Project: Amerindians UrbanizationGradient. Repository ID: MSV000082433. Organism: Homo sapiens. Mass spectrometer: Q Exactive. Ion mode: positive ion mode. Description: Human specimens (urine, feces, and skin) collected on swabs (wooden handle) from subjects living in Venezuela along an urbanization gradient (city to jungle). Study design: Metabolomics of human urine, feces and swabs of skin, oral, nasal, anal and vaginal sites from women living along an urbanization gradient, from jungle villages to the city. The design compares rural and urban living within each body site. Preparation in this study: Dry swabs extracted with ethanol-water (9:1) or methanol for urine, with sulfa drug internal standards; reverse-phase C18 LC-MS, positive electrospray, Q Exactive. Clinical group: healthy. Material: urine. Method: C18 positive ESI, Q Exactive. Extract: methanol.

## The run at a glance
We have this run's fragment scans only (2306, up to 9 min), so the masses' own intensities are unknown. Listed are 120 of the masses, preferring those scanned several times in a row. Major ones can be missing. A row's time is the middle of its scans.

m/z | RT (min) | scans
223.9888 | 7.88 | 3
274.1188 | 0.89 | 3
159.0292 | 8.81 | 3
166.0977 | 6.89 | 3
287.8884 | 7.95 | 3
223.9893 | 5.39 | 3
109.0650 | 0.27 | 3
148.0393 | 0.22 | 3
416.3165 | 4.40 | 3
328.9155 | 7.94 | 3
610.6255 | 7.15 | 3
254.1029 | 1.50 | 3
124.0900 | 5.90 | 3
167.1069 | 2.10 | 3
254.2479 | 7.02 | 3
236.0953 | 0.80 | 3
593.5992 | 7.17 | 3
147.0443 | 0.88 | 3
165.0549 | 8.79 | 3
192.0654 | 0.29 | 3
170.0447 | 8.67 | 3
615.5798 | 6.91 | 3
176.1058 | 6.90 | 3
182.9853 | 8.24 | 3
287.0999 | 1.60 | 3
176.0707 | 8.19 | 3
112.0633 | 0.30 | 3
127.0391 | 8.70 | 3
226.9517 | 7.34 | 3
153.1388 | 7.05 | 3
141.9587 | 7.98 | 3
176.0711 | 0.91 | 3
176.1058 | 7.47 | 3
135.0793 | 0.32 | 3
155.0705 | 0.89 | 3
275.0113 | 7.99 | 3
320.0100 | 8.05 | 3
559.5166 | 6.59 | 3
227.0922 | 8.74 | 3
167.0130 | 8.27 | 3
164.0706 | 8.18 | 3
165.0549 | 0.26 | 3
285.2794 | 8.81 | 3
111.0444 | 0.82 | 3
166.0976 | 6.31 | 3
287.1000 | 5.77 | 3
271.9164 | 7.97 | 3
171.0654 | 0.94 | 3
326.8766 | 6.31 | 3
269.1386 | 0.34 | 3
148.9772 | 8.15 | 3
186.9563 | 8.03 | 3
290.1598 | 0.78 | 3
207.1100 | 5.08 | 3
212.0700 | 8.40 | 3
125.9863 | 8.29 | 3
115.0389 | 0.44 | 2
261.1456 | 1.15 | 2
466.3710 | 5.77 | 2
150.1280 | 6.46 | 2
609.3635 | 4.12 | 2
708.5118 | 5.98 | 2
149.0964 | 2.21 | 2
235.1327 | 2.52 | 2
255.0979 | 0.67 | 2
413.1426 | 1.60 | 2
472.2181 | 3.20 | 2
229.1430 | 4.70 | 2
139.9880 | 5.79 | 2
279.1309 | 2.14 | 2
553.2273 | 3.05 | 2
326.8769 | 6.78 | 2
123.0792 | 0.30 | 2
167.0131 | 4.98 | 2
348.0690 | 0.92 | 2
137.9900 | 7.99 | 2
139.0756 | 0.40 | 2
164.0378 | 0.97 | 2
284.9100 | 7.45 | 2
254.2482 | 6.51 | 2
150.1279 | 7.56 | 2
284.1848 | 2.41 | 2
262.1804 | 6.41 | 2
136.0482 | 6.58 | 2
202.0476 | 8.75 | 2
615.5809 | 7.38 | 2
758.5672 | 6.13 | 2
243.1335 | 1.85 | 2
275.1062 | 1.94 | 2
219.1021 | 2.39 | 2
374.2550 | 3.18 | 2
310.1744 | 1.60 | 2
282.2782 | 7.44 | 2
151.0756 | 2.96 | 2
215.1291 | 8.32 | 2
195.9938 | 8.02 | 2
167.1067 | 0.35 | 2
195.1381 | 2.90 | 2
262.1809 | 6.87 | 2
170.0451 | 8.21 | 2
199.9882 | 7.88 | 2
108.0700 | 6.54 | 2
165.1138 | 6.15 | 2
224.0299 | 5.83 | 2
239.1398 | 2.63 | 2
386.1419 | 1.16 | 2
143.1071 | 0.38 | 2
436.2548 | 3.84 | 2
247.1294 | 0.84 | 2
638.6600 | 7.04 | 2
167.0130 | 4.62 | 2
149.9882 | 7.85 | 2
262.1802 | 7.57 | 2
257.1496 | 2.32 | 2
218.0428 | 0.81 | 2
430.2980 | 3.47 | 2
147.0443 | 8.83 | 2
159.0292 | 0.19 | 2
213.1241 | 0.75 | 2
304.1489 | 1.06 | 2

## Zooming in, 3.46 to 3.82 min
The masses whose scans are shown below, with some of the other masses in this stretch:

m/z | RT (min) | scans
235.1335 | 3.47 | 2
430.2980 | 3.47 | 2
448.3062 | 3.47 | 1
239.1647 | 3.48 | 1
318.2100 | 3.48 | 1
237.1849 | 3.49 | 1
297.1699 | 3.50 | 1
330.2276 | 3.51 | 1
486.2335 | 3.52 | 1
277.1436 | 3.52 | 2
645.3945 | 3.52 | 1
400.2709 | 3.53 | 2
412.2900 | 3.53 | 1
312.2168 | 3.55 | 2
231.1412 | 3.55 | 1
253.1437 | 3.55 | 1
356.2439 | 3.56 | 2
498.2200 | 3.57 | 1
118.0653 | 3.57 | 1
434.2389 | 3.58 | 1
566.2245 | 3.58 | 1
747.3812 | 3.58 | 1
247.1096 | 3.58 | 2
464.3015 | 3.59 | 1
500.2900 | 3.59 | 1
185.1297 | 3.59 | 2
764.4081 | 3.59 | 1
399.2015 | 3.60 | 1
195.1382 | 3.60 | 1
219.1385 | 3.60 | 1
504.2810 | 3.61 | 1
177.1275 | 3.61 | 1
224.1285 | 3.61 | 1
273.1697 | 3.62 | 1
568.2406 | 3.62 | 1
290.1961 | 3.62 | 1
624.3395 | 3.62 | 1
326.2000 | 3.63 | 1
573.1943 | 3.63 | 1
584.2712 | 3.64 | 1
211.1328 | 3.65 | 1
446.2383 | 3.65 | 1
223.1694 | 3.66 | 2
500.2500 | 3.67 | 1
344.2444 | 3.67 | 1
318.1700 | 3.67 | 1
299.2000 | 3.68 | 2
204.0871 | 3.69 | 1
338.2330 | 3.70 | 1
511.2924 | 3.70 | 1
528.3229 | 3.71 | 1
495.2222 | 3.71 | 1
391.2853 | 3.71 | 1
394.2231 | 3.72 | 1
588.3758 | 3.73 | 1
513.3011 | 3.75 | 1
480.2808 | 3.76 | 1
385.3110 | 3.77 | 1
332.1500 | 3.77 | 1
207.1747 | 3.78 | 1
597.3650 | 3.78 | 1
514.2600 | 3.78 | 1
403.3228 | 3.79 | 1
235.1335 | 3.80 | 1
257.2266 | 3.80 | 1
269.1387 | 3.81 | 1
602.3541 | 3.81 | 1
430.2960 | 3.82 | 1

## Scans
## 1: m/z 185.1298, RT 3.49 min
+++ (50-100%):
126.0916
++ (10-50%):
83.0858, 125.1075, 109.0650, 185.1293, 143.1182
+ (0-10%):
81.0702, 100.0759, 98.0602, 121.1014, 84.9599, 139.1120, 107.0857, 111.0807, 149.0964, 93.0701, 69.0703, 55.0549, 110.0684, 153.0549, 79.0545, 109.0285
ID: Ion C9H17N2O2+, likely [M+H]+ of C9H16N2O2; structure open.
Peak assignments: 81.0702 C6H9+ (C3H8N2O2 lost) | 83.0858 C6H11+ (C3H6N2O2 lost) | 98.0602 C5H8NO+ (C4H9NO lost) | 100.0759 C5H10NO+ (C4H7NO lost) | 107.0857 C8H11+ (CH6N2O2 lost) | 109.0650 C7H9O+ (C2H8N2O lost) | 111.0807 C7H11O+ (C2H6N2O lost) | 125.1075 C7H13N2+ (C2H4O2 lost) | 126.0916 C7H12NO+ (C2H5NO lost) | 143.1182 C7H15N2O+ (C2H2O lost) | 185.1293 precursor
Chance of each structure for C9H16N2O2 [M+H]+: N-[3-(2-oxopyrrolidin-1-yl)propyl]acetamide, CC(=O)NCCCN1CCCC1=O 35% | none of these 65%

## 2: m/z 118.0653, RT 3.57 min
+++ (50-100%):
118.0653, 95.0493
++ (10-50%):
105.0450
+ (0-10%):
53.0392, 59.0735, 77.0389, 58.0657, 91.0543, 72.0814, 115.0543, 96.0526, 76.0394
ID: The ion is C8H8N+.

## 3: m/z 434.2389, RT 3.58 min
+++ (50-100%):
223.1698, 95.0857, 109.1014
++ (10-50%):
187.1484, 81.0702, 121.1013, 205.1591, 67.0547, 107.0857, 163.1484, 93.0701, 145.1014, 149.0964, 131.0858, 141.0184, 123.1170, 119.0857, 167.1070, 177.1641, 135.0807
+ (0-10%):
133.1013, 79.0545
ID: Ion C20H36NO9+, likely [M+NH4]+ of C20H32O9; structure open.
Peak assignments: 67.0547 C5H7+ | 79.0545 C6H7+ | 81.0702 C6H9+ | 93.0701 C7H9+ | 95.0857 C7H11+ | 107.0857 C8H11+ | 109.1014 C8H13+ | 119.0857 C9H11+ | 121.1013 C9H13+ | 123.1170 C9H15+ | 131.0858 C10H11+ | 133.1013 C10H13+ | 135.0807 C9H11O+ | 141.0184 C6H5O4+ | 145.1014 C11H13+ | 149.0964 C10H13O+ | 163.1484 C12H19+ | 167.1070 C10H15O2+ | 177.1641 C13H21+ | 187.1484 C14H19+ | 205.1591 C14H21O+ | 223.1698 C14H23O2+

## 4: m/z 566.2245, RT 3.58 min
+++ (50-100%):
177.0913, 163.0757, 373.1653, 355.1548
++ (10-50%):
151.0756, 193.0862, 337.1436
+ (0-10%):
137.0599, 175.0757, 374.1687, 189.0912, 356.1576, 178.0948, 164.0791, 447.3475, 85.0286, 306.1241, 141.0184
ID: Ion C27H36NO12+, likely [M+NH4]+ of C27H32O12; structure open.
Peak assignments: 137.0599 C8H9O2+ | 151.0756 C9H11O2+ | 163.0757 C10H11O2+ | 175.0757 C11H11O2+ | 177.0913 C11H13O2+ | 189.0912 C12H13O2+ | 193.0862 C11H13O3+ | 337.1436 C21H21O4+ | 355.1548 C21H23O5+ | 373.1653 C21H25O6+ (C6H11NO6 lost)

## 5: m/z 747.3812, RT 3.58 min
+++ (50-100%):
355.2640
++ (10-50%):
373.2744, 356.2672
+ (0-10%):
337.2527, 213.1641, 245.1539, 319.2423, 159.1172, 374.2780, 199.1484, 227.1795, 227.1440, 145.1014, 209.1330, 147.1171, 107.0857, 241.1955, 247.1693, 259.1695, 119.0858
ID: The ion is C36H59O16+.
Peak assignments: 159.1172 C12H15+ | 213.1641 C16H21+ | 245.1539 C16H21O2+ | 319.2423 C24H31+ | 337.2527 C24H33O+ | 355.2640 C24H35O2+ | 373.2744 C24H37O3+

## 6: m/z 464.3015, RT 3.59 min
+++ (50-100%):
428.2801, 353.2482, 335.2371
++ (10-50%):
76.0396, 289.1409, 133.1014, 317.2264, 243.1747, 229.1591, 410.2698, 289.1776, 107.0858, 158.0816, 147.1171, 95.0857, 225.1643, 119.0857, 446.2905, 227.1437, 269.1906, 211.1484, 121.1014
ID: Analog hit: glycocholic acid | CC(CCC(=O)NCC(=O)O)C1CCC2C3C(O)CC4CC(O)CCC4(C)C3CC(O)C12C | [M+H-H2O]+ | delta +15.9949 | +O. Ion formula C26H42NO6+. The scaffold is a hypothesis.
Peak assignments: 76.0396 C2H6NO2+ | 95.0857 C7H11+ | 107.0858 C8H11+ | 119.0857 C9H11+ | 121.1014 C9H13+ | 133.1014 C10H13+ | 147.1171 C11H15+ | 158.0816 C7H12NO3+ | 211.1484 C16H19+ | 225.1643 C17H21+ | 227.1437 C16H19O+ | 229.1591 C16H21O+ | 243.1747 C17H23O+ | 335.2371 C24H31O+ | 353.2482 C24H33O2+ | 428.2801 C26H38NO4+ (2 H2O lost) | 446.2905 C26H40NO5+ (H2O lost)

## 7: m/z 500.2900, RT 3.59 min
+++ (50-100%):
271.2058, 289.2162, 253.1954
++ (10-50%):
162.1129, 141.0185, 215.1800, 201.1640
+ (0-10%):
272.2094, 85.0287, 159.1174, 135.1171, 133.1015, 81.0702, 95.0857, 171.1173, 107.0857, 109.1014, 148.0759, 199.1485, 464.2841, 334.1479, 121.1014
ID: Fragments with one fitting formula: 171.1173 C13H15+, 162.1129 C7H16NO3+, 159.1174 C12H15+, 135.1171 C10H15+, 133.1015 C10H13+, 109.1014 C8H13+, 107.0857 C8H11+, 95.0857 C7H11+, 85.0287 C4H5O2+, 81.0702 C6H9+. No confident formula. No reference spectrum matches.

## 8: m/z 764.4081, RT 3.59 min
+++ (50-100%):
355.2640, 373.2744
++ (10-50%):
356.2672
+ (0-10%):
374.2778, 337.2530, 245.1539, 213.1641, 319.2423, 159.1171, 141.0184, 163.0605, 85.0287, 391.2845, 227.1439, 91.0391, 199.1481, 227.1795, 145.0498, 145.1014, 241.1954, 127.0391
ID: Ion C36H62NO16+, likely [M+NH4]+ of C36H58O16; structure open.
Peak assignments: 213.1641 C16H21+ | 245.1539 C16H21O2+ | 319.2423 C24H31+ | 337.2530 C24H33O+ | 355.2640 C24H35O2+ | 373.2744 C24H37O3+
Chance of each structure for C36H58O16 [M+NH4]+: CC(CCC(=O)O)C1CCC2C3C(O)CC4CC(OC5OC(C(=O)O)C(O)C(OC6OC(CO)C(O)C(O)C6O)C5O)CCC4(C)C3CC(O)C12C (in silico) 6% | CC(CCC(=O)O)C1CCC2C3C(O)CC4CC(OC5OC(C(=O)O)C(OC6OC(CO)C(O)C(O)C6O)C(O)C5O)CCC4(C)C3CC(O)C12C (in silico) 5% | none of these 89%

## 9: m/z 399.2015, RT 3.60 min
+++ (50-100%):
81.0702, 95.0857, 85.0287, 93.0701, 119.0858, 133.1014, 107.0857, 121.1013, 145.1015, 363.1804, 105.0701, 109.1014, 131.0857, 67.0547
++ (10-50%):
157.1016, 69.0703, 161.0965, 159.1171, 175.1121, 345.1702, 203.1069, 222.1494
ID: Ion C20H31O8+, likely [M+H]+ of C20H30O8; structure open.
Peak assignments: 67.0547 C5H7+ | 69.0703 C5H9+ | 81.0702 C6H9+ | 85.0287 C4H5O2+ | 93.0701 C7H9+ | 95.0857 C7H11+ | 105.0701 C8H9+ | 107.0857 C8H11+ | 109.1014 C8H13+ | 119.0858 C9H11+ | 121.1013 C9H13+ | 131.0857 C10H11+ | 133.1014 C10H13+ | 145.1015 C11H13+ | 157.1016 C12H13+ | 159.1171 C12H15+ | 161.0965 C11H13O+ | 175.1121 C12H15O+ | 203.1069 C13H15O2+ (C7H16O6 lost) | 345.1702 C20H25O5+ (3 H2O lost) | 363.1804 C20H27O6+ (2 H2O lost)
Chance of each structure for C20H30O8 [M+H]+: CC1CCC2(O)C3(C)CC(=O)OC2(C1O)C1(O)C2(C)OC2(C(C)C)C(O)C31O 8% | Cinncassiol E, CC(C)C12CC3(O)C4(C)C1C1(O)OC(O)(C5(O)C(C)CCC45O)C3(O)C1(C)O2 5% | C=C1CCC2(O)C3(C)CC4(O)OC2(C1O)C1(O)C3(O)C(O)C(O)(C(C)C)C41C 4% | none of these 83%

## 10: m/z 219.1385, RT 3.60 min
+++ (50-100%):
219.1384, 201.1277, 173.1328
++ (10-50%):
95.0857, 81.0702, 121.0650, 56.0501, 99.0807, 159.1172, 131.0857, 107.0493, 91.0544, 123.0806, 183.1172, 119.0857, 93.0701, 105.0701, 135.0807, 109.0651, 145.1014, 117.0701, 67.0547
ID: The ion is C14H19O2+.
Peak assignments: 67.0547 C5H7+ (C9H12O2 lost) | 81.0702 C6H9+ (C8H10O2 lost) | 91.0544 C7H7+ (C7H12O2 lost) | 93.0701 C7H9+ (C7H10O2 lost) | 95.0857 C7H11+ (C7H8O2 lost) | 99.0807 C6H11O+ (C8H8O lost) | 105.0701 C8H9+ (C6H10O2 lost) | 107.0493 C7H7O+ (C7H12O lost) | 109.0651 C7H9O+ (C7H10O lost) | 117.0701 C9H9+ (C5H10O2 lost) | 119.0857 C9H11+ (C5H8O2 lost) | 121.0650 C8H9O+ (C6H10O lost) | 123.0806 C8H11O+ (C6H8O lost) | 131.0857 C10H11+ (C4H8O2 lost) | 135.0807 C9H11O+ (C5H8O lost) | 145.1014 C11H13+ (C3H6O2 lost) | 159.1172 C12H15+ (C2H4O2 lost) | 173.1328 C13H17+ (CH2O2 lost) | 183.1172 C14H15+ (2 H2O lost) | 201.1277 C14H17O+ (H2O lost) | 219.1384 precursor

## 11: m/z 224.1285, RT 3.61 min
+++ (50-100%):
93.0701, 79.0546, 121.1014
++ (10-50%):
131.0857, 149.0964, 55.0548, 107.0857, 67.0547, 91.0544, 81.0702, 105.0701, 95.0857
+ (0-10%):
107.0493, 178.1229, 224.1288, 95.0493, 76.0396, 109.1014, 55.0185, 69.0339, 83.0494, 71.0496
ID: The ion is C12H18NO3+. Class: Carboxylic acids and derivatives.
Peak assignments: 55.0185 C3H3O+ (C9H15NO2 lost) | 55.0548 C4H7+ (C8H11NO3 lost) | 67.0547 C5H7+ (C7H11NO3 lost) | 69.0339 C4H5O+ (C8H13NO2 lost) | 71.0496 C4H7O+ (C8H11NO2 lost) | 76.0396 C2H6NO2+ (C10H12O lost) | 79.0546 C6H7+ (C6H11NO3 lost) | 81.0702 C6H9+ (C6H9NO3 lost) | 83.0494 C5H7O+ (C7H11NO2 lost) | 91.0544 C7H7+ (C5H11NO3 lost) | 93.0701 C7H9+ (C5H9NO3 lost) | 95.0493 C6H7O+ (C6H11NO2 lost) | 95.0857 C7H11+ (C5H7NO3 lost) | 105.0701 C8H9+ (C4H9NO3 lost) | 107.0493 C7H7O+ (C5H11NO2 lost) | 107.0857 C8H11+ (C4H7NO3 lost) | 109.1014 C8H13+ (C4H5NO3 lost) | 121.1014 C9H13+ (C3H5NO3 lost) | 131.0857 C10H11+ (C2H7NO3 lost) | 149.0964 C10H13O+ (C2H5NO2 lost) | 178.1229 C11H16NO+ (CH2O2 lost) | 224.1288 precursor

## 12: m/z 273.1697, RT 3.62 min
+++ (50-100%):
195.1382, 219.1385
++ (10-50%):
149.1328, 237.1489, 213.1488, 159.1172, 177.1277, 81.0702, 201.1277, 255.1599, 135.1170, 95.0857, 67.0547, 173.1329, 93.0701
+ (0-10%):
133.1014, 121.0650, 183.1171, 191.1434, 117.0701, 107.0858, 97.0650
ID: Ion C14H25O5+, likely [M+H]+ of C14H24O5; structure open.
Peak assignments: 67.0547 C5H7+ | 81.0702 C6H9+ (C8H16O5 lost) | 93.0701 C7H9+ (C7H16O5 lost) | 95.0857 C7H11+ (C7H14O5 lost) | 97.0650 C6H9O+ (C8H16O4 lost) | 107.0858 C8H11+ (C6H14O5 lost) | 117.0701 C9H9+ | 121.0650 C8H9O+ | 133.1014 C10H13+ | 135.1170 C10H15+ (C4H10O5 lost) | 149.1328 C11H17+ (C3H8O5 lost) | 159.1172 C12H15+ | 173.1329 C13H17+ | 177.1277 C12H17O+ | 183.1171 C14H15+ | 191.1434 C13H19O+ | 195.1382 C12H19O2+ (C2H6O3 lost) | 201.1277 C14H17O+ | 213.1488 C12H21O3+ (C2H4O2 lost) | 219.1385 C14H19O2+ (3 H2O lost) | 237.1489 C14H21O3+ (2 H2O lost) | 255.1599 C14H23O4+ (H2O lost)
Chance of each structure for C14H24O5 [M+H]+: 8-[5-(carboxymethyl)oxolan-2-yl]octanoic acid, O=C(O)CCCCCCCC1CCC(CC(=O)O)O1 34% | none of these 66%

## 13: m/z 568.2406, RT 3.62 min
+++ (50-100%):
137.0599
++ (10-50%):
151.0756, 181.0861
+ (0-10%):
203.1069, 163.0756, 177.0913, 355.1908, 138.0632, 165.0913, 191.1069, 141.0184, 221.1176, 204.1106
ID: Ion C27H38NO12+, likely [M+NH4]+ of C27H34O12; structure open. This ion alone may not settle the call.
Peak assignments: 137.0599 C8H9O2+ | 151.0756 C9H11O2+ | 163.0756 C10H11O2+ | 177.0913 C11H13O2+ | 181.0861 C10H13O3+ | 203.1069 C13H15O2+ | 355.1908 C22H27O4+

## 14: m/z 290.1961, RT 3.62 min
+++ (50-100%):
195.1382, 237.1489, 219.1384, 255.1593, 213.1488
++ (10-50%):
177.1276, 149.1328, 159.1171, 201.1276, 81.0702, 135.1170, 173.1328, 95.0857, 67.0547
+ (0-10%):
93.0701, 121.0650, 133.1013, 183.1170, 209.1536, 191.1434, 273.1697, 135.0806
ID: Appears at about the same time as scan 12, and the two masses fit one molecule, C14H24O5, as [M+H]+ there and [M+NH4]+ here. The ion is then C14H28NO5+.
Peak assignments: 81.0702 C6H9+ | 93.0701 C7H9+ | 95.0857 C7H11+ (C7H17NO5 lost) | 121.0650 C8H9O+ | 133.1013 C10H13+ | 135.0806 C9H11O+ | 135.1170 C10H15+ | 149.1328 C11H17+ | 159.1171 C12H15+ | 173.1328 C13H17+ | 177.1276 C12H17O+ | 191.1434 C13H19O+ | 195.1382 C12H19O2+ | 201.1276 C14H17O+ | 209.1536 C13H21O2+ | 213.1488 C12H21O3+ (C2H7NO2 lost) | 219.1384 C14H19O2+ | 237.1489 C14H21O3+ (2 H2O + NH3 lost) | 255.1593 C14H23O4+ (H2O + NH3 lost)

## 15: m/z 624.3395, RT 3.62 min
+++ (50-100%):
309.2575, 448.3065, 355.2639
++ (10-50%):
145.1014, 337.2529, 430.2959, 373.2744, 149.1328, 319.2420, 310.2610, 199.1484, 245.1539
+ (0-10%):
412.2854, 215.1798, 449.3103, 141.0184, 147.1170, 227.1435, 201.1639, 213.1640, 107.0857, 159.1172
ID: Ion C32H50NO11+, likely [M+H]+ of C32H49NO11; structure open. Class: Steroids and steroid derivatives.
Peak assignments: 107.0857 C8H11+ | 141.0184 C6H5O4+ | 145.1014 C11H13+ | 147.1170 C11H15+ | 149.1328 C11H17+ | 159.1172 C12H15+ | 199.1484 C15H19+ | 201.1639 C15H21+ | 213.1640 C16H21+ | 215.1798 C16H23+ | 227.1435 C16H19O+ | 245.1539 C16H21O2+ | 309.2575 C23H33+ | 319.2420 C24H31+ | 337.2529 C24H33O+ | 355.2639 C24H35O2+ | 373.2744 C24H37O3+ | 412.2854 C26H38NO3+ | 430.2959 C26H40NO4+ (C6H10O7 lost) | 448.3065 C26H42NO5+ (C6H8O6 lost)

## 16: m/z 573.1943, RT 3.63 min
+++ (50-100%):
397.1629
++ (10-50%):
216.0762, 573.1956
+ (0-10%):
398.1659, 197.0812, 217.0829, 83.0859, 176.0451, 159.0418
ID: Comes out with scan 13, and together they fit one molecule, C27H34O12, as [M+NH4]+ there and [M+Na]+ here. The ion is then C27H34NaO12+.
Peak assignments: 197.0812 C10H13O4+ | 216.0762 C11H13NaO3+• | 217.0829 C11H14NaO3+ | 397.1629 C21H26NaO6+ (C6H8O6 lost) | 573.1956 precursor
Chance of each structure for C27H34O12 [M+Na]+: C=CCc1cc(OC)c(OC(C)C(O)c2ccc(OC3OC(C(=O)O)C(O)C(O)C3O)c(OC)c2)c(OC)c1 (in silico) 11% | none of these 89%

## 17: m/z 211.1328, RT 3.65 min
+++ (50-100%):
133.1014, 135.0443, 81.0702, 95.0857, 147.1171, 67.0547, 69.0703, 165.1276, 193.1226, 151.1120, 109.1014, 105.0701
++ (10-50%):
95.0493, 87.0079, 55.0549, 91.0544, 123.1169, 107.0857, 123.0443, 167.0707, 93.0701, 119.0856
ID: The ion is C12H19O3+. May be an in-source fragment.
Peak assignments: 55.0549 C4H7+ (C8H12O3 lost) | 67.0547 C5H7+ (C7H12O3 lost) | 69.0703 C5H9+ (C7H10O3 lost) | 81.0702 C6H9+ (C6H10O3 lost) | 87.0079 C3H3O3+ (C9H16 lost) | 91.0544 C7H7+ (C5H12O3 lost) | 93.0701 C7H9+ (C5H10O3 lost) | 95.0493 C6H7O+ (C6H12O2 lost) | 95.0857 C7H11+ (C5H8O3 lost) | 105.0701 C8H9+ (C4H10O3 lost) | 107.0857 C8H11+ (C4H8O3 lost) | 109.1014 C8H13+ (C4H6O3 lost) | 119.0856 C9H11+ (C3H8O3 lost) | 123.0443 C7H7O2+ (C5H12O lost) | 123.1169 C9H15+ (C3H4O3 lost) | 133.1014 C10H13+ (C2H6O3 lost) | 147.1171 C11H15+ (CH2O2 + H2O lost) | 151.1120 C10H15O+ (C2H4O2 lost) | 165.1276 C11H17O+ (CH2O2 lost) | 167.0707 C9H11O3+ (C3H8 lost) | 193.1226 C12H17O2+ (H2O lost)

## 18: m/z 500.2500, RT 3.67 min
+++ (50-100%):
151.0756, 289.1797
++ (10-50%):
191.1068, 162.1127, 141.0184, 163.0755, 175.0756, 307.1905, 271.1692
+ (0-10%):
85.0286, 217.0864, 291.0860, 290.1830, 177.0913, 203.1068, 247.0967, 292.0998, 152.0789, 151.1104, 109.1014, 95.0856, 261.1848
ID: The ion is C24H38NO10+.
Peak assignments: 85.0286 C4H5O2+ | 141.0184 C6H5O4+ | 151.0756 C9H11O2+ | 162.1127 C7H16NO3+ | 163.0755 C10H11O2+ | 175.0756 C11H11O2+ | 177.0913 C11H13O2+ | 191.1068 C12H15O2+ | 217.0864 C13H13O3+ | 271.1692 C18H23O2+ | 289.1797 C18H25O3+ | 307.1905 C18H27O4+ (C6H11NO6 lost)

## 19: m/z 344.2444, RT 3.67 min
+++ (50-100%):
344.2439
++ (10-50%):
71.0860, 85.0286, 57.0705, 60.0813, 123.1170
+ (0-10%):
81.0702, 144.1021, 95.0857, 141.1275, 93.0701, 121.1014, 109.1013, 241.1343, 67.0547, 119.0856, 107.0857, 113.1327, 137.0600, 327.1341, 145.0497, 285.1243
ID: Lipid: CAR 11:1;O (C18H33NO5, [M+H]+).
Peak assignments: 57.0705 C4H9+ | 60.0813 C3H10N+ | 67.0547 C5H7+ | 71.0860 C5H11+ | 81.0702 C6H9+ | 85.0286 C4H5O2+ | 93.0701 C7H9+ | 95.0857 C7H11+ | 107.0857 C8H11+ | 109.1013 C8H13+ | 113.1327 C8H17+ | 119.0856 C9H11+ | 121.1014 C9H13+ | 123.1170 C9H15+ | 137.0600 C8H9O2+ | 141.1275 C9H17O+ | 144.1021 C7H14NO2+ | 145.0497 C6H9O4+ (C12H25NO lost) | 344.2439 precursor

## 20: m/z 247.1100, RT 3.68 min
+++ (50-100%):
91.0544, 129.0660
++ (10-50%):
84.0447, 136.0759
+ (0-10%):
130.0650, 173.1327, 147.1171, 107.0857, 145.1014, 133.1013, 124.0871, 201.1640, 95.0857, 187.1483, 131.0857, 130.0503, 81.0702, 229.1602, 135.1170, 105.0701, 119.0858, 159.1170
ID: Fragments with one fitting formula: 145.1014 C11H13+, 135.1170 C10H15+, 133.1013 C10H13+, 131.0857 C10H11+, 130.0503 C5H8NO3+, 129.0660 C5H9N2O2+, 107.0857 C8H11+, 95.0857 C7H11+, 91.0544 C7H7+, 84.0447 C4H6NO+, 81.0702 C6H9+. No confident formula. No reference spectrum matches.

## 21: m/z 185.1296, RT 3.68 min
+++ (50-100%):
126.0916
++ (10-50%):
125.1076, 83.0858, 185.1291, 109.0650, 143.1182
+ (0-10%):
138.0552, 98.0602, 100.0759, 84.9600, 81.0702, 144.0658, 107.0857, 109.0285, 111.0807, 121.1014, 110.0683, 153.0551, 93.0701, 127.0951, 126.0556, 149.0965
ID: Ion C9H17N2O2+, likely [M+H]+ of C9H16N2O2; structure open.
Peak assignments: 81.0702 C6H9+ (C3H8N2O2 lost) | 83.0858 C6H11+ (C3H6N2O2 lost) | 98.0602 C5H8NO+ (C4H9NO lost) | 100.0759 C5H10NO+ (C4H7NO lost) | 109.0650 C7H9O+ (C2H8N2O lost) | 125.1076 C7H13N2+ (C2H4O2 lost) | 126.0916 C7H12NO+ (C2H5NO lost) | 143.1182 C7H15N2O+ (C2H2O lost) | 185.1291 precursor
Chance of each structure for C9H16N2O2 [M+H]+: N-[3-(2-oxopyrrolidin-1-yl)propyl]acetamide, CC(=O)NCCCN1CCCC1=O 35% | none of these 65%

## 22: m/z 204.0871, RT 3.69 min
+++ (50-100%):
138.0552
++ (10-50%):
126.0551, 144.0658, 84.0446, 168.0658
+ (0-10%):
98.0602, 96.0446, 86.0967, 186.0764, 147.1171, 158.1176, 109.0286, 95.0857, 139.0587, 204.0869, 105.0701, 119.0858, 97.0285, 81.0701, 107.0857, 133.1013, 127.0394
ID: The ion is C8H14NO5+. Class: Organooxygen compounds.
Peak assignments: 84.0446 C4H6NO+ (C4H8O4 lost) | 86.0967 C5H12N+ (C3H2O5 lost) | 96.0446 C5H6NO+ (C3H8O4 lost) | 98.0602 C5H8NO+ (C3H6O4 lost) | 126.0551 C6H8NO2+ (C2H6O3 lost) | 138.0552 C7H8NO2+ | 144.0658 C6H10NO3+ (C2H4O2 lost) | 168.0658 C8H10NO3+ (2 H2O lost) | 186.0764 C8H12NO4+ (H2O lost) | 204.0869 precursor

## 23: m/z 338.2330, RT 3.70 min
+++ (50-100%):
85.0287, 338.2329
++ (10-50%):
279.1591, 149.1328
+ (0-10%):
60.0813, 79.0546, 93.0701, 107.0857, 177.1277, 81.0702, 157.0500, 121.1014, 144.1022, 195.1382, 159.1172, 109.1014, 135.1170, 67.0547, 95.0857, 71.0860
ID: Level 3: CAR 12:3 | C19H31NO4 | [M+H]+.
Peak assignments: 60.0813 C3H10N+ | 79.0546 C6H7+ | 85.0287 C4H5O2+ | 93.0701 C7H9+ | 107.0857 C8H11+ | 149.1328 C11H17+ (C8H15NO4 lost) | 177.1277 C12H17O+ (C7H15NO3 lost) | 279.1591 C16H23O4+ (C3H9N lost) | 338.2329 precursor

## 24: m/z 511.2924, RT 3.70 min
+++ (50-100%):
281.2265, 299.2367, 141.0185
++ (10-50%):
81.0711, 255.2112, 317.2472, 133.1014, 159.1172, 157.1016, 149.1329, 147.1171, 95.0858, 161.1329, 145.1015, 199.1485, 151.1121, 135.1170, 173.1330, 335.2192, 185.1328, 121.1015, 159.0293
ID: Ion C27H43O9+, likely [M+H]+ of C27H42O9; structure open. Class: Steroids and steroid derivatives.
Peak assignments: 95.0858 C7H11+ | 121.1015 C9H13+ | 133.1014 C10H13+ | 135.1170 C10H15+ | 141.0185 C6H5O4+ | 145.1015 C11H13+ | 147.1171 C11H15+ | 149.1329 C11H17+ | 151.1121 C10H15O+ | 157.1016 C12H13+ | 159.0293 C6H7O5+ | 159.1172 C12H15+ | 161.1329 C12H17+ | 173.1330 C13H17+ | 185.1328 C14H17+ | 199.1485 C15H19+ | 255.2112 C19H27+ | 281.2265 C21H29+ | 299.2367 C21H31O+ | 317.2472 C21H33O2+ (C6H10O7 lost)

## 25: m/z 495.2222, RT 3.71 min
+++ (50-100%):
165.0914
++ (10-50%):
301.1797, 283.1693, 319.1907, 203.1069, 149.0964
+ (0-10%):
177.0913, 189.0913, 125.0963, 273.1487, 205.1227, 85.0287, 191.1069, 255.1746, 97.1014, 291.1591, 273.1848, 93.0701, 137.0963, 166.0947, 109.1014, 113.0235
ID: The ion is C25H35O10+.
Peak assignments: 85.0287 C4H5O2+ | 97.1014 C7H13+ | 125.0963 C8H13O+ | 149.0964 C10H13O+ | 165.0914 C10H13O2+ | 177.0913 C11H13O2+ | 189.0913 C12H13O2+ | 191.1069 C12H15O2+ | 203.1069 C13H15O2+ | 205.1227 C13H17O2+ | 255.1746 C18H23O+ | 273.1487 C17H21O3+ | 283.1693 C19H23O2+ | 291.1591 C17H23O4+ | 301.1797 C19H25O3+ (C6H10O7 lost) | 319.1907 C19H27O4+ (C6H8O6 lost)

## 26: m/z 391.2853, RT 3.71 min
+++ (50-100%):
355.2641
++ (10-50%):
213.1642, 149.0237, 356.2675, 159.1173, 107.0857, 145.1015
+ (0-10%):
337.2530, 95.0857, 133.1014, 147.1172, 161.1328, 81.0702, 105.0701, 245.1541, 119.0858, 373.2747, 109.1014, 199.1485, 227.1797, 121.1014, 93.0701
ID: C24H40O5, seen as [M+H-H2O]+. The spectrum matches cholic acid, CC(CCC(=O)O)C1CCC2C3C(O)CC4CC(O)CCC4(C)C3CC(O)C12C (MSI level 2). Ambiguous: 1beta,3alpha,7alpha-Trihydroxy-5beta-cholan-24-oic Acid (CC(CCC(=O)O)C1CCC2C3C(O)CC4CC(O)CC(O)C4(C)C3CCC12C) fits too. Belongs to Lipids and lipid-like molecules > Steroids and steroid derivatives.
Peak assignments: 81.0702 C6H9+ | 93.0701 C7H9+ | 95.0857 C7H11+ | 105.0701 C8H9+ | 107.0857 C8H11+ | 109.1014 C8H13+ | 119.0858 C9H11+ | 121.1014 C9H13+ | 133.1014 C10H13+ | 145.1015 C11H13+ | 147.1172 C11H15+ | 149.0237 C8H5O3+ | 159.1173 C12H15+ | 161.1328 C12H17+ | 199.1485 C15H19+ (C9H20O4 lost) | 213.1642 C16H21+ (C8H18O4 lost) | 227.1797 C17H23+ (C7H16O4 lost) | 245.1541 C16H21O2+ (C8H18O2 lost) | 337.2530 C24H33O+ (3 H2O lost) | 355.2641 C24H35O2+ (2 H2O lost) | 373.2747 C24H37O3+ (H2O lost)

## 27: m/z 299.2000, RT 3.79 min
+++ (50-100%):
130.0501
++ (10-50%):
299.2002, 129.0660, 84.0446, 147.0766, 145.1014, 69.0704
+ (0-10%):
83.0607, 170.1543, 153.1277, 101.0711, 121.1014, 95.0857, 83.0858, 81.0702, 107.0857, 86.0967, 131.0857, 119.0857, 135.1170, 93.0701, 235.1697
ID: Fragments with one fitting formula: 153.1277 C10H17O+, 145.1014 C11H13+, 121.1014 C9H13+, 95.0857 C7H11+, 84.0446 C4H6NO+, 83.0858 C6H11+, 83.0607 C4H7N2+, 69.0704 C5H9+. No confident formula. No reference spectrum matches.

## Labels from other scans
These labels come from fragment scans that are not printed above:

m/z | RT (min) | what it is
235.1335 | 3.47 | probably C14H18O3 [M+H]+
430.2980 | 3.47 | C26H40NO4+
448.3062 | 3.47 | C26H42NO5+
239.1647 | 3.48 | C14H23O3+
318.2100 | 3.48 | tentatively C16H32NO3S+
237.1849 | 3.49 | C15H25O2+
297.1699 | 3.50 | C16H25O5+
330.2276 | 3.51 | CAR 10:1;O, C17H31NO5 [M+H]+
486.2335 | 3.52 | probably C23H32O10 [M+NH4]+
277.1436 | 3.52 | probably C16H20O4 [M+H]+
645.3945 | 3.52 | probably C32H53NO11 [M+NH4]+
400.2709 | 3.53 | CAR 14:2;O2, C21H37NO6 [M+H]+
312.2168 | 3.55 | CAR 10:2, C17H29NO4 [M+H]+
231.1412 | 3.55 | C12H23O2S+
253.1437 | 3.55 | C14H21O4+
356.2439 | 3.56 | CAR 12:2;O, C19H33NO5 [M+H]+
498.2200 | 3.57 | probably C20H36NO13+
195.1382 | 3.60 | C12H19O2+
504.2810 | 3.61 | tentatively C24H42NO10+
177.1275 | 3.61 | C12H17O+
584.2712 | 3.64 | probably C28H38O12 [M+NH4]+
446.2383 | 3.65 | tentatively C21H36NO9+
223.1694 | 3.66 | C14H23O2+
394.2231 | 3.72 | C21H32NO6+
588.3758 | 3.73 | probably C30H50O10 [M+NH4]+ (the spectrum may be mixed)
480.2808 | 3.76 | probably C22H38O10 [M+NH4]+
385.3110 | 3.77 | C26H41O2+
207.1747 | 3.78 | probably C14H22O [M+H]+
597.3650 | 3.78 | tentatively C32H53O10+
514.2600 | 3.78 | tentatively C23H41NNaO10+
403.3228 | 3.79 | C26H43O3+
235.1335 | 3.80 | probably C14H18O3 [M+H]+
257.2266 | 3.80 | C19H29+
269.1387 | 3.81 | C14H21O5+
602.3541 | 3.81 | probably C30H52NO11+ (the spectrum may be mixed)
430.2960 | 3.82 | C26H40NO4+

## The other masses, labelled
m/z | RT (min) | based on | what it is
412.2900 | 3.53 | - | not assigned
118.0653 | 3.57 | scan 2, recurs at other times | probably C8H8N+ (perhaps background, or a peak's tail)
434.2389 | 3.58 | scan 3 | probably C20H32O9 [M+NH4]+
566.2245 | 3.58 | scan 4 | probably C27H32O12 [M+NH4]+
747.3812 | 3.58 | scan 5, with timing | probably [M+H]+ of the molecule that gives 764.4081 (C36H58O16)
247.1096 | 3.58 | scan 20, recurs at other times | not assigned (perhaps background, or a peak's tail)
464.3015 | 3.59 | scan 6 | C26H42NO6+
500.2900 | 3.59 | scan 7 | not assigned
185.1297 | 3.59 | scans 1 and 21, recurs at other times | probably C9H16N2O2 [M+H]+ (perhaps background, or a peak's tail)
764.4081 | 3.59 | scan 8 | probably C36H58O16 [M+NH4]+
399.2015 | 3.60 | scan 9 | probably C20H30O8 [M+H]+
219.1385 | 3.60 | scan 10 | C14H19O2+
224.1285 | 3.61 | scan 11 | C12H18NO3+
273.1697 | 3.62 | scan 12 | probably C14H24O5 [M+H]+
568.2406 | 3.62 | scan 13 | probably C27H34O12 [M+NH4]+
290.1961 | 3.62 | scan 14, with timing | probably [M+NH4]+ of the molecule that gives 273.1697 (C14H24O5)
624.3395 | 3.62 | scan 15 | probably C32H49NO11 [M+H]+
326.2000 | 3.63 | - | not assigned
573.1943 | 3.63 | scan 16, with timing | probably [M+Na]+ of the molecule that gives 568.2406 (C27H34O12)
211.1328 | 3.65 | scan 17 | C12H19O3+
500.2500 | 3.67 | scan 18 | C24H38NO10+
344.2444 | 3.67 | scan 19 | CAR 11:1;O, C18H33NO5 [M+H]+
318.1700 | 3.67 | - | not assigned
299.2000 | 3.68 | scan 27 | not assigned
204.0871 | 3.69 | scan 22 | C8H14NO5+
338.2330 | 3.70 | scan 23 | CAR 12:3, C19H31NO4 [M+H]+
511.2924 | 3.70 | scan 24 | probably C27H42O9 [M+H]+
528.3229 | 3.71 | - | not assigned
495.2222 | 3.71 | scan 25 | C25H35O10+
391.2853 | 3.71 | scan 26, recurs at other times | putatively cholic acid or an isomer, C24H40O5 [M+H-H2O]+ (perhaps background, or a peak's tail)
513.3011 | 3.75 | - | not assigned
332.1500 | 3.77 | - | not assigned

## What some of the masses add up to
- At 3.59 min, 2 masses probably come from one molecule, C36H58O16: 764.4081 [M+NH4]+ and 747.3812 [M+H]+.
- At 3.62 min, 2 masses probably come from one molecule, C14H24O5: 273.1697 [M+H]+ and 290.1961 [M+NH4]+.
- At 3.62 min, 2 masses probably come from one molecule, C27H34O12: 568.2406 [M+NH4]+ and 573.1943 [M+Na]+.